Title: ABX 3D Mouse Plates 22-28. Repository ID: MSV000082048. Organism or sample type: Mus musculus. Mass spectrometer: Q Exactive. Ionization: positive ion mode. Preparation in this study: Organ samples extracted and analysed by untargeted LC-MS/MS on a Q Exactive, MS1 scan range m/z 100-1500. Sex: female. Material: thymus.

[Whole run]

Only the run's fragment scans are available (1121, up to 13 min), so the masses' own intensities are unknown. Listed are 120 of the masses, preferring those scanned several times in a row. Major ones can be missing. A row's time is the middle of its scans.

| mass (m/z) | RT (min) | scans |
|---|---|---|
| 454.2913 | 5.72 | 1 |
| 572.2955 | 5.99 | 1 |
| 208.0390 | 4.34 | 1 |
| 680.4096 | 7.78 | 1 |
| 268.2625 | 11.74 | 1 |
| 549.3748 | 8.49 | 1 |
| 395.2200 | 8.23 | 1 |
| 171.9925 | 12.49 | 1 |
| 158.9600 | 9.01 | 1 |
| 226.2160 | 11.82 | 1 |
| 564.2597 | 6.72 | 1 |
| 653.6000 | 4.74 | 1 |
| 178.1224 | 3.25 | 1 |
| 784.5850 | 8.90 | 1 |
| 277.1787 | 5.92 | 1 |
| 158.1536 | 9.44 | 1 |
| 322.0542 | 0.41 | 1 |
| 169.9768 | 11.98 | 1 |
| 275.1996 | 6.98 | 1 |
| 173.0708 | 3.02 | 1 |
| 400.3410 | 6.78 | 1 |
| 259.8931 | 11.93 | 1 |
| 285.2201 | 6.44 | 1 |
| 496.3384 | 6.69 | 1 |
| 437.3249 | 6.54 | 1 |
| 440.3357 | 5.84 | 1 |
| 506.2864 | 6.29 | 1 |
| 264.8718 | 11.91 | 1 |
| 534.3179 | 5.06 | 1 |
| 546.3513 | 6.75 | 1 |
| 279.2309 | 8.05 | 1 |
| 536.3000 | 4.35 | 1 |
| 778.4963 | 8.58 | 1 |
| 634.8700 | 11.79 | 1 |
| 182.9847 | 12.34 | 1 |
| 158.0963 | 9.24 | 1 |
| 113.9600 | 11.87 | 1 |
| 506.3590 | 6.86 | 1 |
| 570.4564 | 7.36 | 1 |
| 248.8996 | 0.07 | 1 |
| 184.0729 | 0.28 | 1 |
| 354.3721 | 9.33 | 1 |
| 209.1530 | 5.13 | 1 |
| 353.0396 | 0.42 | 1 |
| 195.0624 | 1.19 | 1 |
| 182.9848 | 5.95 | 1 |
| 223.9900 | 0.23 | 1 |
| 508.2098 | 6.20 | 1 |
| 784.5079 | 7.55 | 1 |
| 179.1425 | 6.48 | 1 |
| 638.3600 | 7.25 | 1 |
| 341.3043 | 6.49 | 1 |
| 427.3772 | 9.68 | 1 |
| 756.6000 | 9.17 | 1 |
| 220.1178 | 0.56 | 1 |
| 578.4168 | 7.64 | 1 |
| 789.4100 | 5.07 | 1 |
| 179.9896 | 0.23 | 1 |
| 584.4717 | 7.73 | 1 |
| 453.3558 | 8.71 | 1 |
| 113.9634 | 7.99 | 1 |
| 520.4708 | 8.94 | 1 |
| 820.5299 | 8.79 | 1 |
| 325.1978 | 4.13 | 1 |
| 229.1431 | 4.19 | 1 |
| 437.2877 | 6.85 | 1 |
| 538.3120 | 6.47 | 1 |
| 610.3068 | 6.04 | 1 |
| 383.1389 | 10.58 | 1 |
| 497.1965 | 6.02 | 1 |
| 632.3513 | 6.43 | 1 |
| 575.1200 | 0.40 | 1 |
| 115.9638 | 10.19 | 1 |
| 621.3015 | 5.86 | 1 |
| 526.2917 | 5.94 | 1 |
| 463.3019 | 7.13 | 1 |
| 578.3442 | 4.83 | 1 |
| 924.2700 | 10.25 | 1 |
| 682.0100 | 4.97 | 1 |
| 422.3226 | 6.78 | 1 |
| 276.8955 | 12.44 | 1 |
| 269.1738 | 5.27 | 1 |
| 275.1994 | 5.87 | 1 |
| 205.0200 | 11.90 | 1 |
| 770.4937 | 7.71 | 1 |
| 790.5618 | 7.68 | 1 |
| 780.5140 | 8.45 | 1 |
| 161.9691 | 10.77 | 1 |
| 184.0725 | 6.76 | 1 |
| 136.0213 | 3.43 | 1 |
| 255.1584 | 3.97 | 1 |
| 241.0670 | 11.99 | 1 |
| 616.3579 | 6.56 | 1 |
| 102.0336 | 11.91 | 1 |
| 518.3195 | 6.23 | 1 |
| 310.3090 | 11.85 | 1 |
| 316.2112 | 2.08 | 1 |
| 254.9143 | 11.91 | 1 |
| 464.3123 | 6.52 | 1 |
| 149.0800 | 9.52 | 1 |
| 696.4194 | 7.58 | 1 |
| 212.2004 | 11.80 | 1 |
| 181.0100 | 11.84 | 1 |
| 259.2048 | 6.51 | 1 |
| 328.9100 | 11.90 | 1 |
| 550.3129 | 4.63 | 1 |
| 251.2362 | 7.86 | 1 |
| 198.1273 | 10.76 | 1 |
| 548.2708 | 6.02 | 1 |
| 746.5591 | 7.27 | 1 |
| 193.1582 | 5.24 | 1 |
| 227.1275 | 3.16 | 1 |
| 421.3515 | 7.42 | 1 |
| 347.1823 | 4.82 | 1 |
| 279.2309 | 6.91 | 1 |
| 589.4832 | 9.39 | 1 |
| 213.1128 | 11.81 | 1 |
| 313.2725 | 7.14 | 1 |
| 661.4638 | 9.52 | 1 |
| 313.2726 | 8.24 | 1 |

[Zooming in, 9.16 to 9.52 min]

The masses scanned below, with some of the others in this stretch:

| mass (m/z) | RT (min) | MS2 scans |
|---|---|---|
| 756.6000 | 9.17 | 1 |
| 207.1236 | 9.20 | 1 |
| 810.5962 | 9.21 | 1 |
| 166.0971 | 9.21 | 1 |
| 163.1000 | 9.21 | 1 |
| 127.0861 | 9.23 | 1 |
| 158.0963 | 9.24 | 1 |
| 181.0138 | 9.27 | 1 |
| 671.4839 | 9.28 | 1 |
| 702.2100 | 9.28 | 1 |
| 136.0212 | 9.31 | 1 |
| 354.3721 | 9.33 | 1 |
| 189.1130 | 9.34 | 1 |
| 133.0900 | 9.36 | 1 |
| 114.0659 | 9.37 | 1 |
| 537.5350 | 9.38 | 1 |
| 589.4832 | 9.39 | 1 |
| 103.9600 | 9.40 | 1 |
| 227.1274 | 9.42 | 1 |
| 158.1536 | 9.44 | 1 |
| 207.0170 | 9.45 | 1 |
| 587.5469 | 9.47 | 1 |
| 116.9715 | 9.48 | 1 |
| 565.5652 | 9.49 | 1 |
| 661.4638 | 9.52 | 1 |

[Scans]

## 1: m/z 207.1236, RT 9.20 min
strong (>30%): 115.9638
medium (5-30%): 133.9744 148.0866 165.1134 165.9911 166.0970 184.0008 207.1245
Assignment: Mass differences fit C2H2O to 165.1134. The ion is C10H15N4O+. This scan alone may not settle the call. Some main peaks are unassigned, so the spectrum may be mixed.

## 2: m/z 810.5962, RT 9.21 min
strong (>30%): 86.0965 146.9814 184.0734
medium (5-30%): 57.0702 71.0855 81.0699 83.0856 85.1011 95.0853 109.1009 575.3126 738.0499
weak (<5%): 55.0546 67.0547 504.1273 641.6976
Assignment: Tentative composition C46H85NO8P+. This scan alone may not settle the call. Some main peaks are unassigned, so the spectrum may be mixed.

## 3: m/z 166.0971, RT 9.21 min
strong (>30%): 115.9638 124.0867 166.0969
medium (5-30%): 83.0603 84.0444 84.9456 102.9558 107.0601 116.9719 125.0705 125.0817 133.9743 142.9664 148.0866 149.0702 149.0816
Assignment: Mass differences fit NH3 to 149.0702, H2O to 148.0866, C2H2O to 124.0867. Tentative composition C8H12N3O+.

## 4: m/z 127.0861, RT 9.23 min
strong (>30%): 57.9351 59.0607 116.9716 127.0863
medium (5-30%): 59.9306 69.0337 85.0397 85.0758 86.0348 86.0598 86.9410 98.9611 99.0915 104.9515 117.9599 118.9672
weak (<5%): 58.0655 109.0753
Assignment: Mass differences fit C2H2O to 85.0758. Peaks explained: 85.0758 C4H9N2+, 85.0397 C3H5N2O+, 69.0337 C4H5O+, 59.0607 C2H7N2+. Ion C6H11N2O+, likely [M+H]+ of C6H10N2O; structure open.

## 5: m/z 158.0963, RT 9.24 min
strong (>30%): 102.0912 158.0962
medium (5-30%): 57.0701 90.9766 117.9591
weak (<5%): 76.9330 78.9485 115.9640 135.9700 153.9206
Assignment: Likely inorganic or metal-containing ion. This scan alone may not settle the call. Estimated probability 0.78.

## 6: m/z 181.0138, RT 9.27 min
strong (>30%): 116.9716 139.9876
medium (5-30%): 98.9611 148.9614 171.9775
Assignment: Likely inorganic or metal-containing ion. Estimated probability 0.80.

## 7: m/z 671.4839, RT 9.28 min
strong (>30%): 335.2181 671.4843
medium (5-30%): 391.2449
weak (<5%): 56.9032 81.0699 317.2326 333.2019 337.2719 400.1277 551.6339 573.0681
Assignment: Small ions: 81.0699 C6H9+. Ranked ion formulas (unconfirmed): C39H68NaO7+, score 0.34; C36H67N2O9+, score 0.08. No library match.

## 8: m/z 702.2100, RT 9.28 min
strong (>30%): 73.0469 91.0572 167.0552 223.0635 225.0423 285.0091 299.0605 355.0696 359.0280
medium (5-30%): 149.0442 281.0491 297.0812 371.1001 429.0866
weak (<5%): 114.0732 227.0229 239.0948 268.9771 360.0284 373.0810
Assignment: Likely siloxane background ion. Estimated probability 0.95.

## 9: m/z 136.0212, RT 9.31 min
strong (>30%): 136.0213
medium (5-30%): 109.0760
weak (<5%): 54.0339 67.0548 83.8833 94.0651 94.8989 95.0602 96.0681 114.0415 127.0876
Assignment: No formula scored well. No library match.

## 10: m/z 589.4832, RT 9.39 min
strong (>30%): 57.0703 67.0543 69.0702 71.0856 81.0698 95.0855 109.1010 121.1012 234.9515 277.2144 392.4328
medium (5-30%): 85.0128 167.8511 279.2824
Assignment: Small ions: 109.1010 C8H13+, 95.0855 C7H11+, 81.0698 C6H9+, 71.0856 C5H11+, 67.0543 C5H7+. Ranked ion formulas (unconfirmed): C38H61N4O+, score 0.20. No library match.

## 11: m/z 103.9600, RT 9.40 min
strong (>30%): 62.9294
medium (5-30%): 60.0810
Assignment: Likely inorganic or metal-containing ion. This scan alone may not settle the call. Estimated probability 0.78.

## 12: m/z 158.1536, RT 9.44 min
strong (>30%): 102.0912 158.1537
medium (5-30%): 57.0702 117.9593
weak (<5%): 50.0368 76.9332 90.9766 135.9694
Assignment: Mass differences fit C4H8 to 102.0912. Ion C9H20NO+, likely [M+H]+ of C9H19NO; structure open. Estimated probability 0.90.

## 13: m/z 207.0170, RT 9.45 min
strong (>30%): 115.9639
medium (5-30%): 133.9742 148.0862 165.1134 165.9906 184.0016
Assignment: Likely inorganic or metal-containing ion. This scan alone may not settle the call. Estimated probability 0.78.

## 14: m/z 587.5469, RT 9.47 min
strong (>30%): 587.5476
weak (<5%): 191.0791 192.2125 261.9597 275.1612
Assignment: The ion is C36H72N2NaO2+. This ion alone may not settle the call.

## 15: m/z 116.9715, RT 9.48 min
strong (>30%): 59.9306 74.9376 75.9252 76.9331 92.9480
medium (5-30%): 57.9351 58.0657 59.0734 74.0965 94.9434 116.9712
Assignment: Likely inorganic or metal-containing ion. Estimated probability 0.80.

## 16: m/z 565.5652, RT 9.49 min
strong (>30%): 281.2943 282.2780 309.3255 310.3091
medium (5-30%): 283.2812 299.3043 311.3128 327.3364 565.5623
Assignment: Peaks explained: 327.3364 C20H43N2O+, 310.3091 C20H40NO+, 309.3255 C20H41N2+, 299.3043 C18H39N2O+, 282.2780 C18H36NO+, 281.2943 C18H37N2+. Likely N-[2-(hexadecanoylamino)ethyl]octadecanamide, CCCCCCCCCCCCCCCCCC(=O)NCCNC(=O)CCCCCCCCCCCCCCC or a close isomer (C36H72N2O2, [M+H]+). Estimated probability 0.73.

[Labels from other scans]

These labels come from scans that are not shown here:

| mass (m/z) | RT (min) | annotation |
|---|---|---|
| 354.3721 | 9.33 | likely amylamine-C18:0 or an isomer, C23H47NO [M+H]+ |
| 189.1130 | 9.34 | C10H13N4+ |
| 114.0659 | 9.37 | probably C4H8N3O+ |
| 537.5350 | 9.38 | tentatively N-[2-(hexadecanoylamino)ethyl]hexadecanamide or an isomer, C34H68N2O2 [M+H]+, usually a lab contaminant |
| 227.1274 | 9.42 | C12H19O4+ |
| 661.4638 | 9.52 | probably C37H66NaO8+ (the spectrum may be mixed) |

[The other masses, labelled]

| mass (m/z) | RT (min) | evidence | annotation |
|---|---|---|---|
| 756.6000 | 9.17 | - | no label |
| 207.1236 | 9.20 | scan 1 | probably C10H15N4O+ (the spectrum may be mixed) |
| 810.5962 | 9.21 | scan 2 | tentatively C46H85NO8P+ (the spectrum may be mixed) |
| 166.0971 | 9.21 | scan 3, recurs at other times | tentatively C8H12N3O+ (perhaps background, or a peak's tail) |
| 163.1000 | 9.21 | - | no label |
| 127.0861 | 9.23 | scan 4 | probably C6H10N2O [M+H]+ |
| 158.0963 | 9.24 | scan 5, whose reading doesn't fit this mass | no label |
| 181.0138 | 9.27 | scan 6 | probably an inorganic or metal-containing ion |
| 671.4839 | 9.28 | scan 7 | no label |
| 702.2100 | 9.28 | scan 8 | probably a siloxane background ion |
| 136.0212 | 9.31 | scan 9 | no label |
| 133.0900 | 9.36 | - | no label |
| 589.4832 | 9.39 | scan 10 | no label |
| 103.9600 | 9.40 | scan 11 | probably an inorganic or metal-containing ion |
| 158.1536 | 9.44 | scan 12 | probably C9H19NO [M+H]+ |
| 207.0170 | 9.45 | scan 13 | probably an inorganic or metal-containing ion |
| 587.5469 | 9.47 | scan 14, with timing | probably [M+Na]+ of the molecule that gives 565.5652 (likely N-[2-(hexadecanoylamino)ethyl]octadecanamide or an isomer), usually a lab contaminant |
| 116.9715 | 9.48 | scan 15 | probably an inorganic or metal-containing ion |
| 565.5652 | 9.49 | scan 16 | likely N-[2-(hexadecanoylamino)ethyl]octadecanamide or an isomer, C36H72N2O2 [M+H]+, usually a lab contaminant |

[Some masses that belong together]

- At 9.49 min, 2 masses probably come from one molecule, likely N-[2-(hexadecanoylamino)ethyl]octadecanamide or an isomer (C36H72N2O2), usually a lab contaminant: 565.5652 [M+H]+ and 587.5469 [M+Na]+.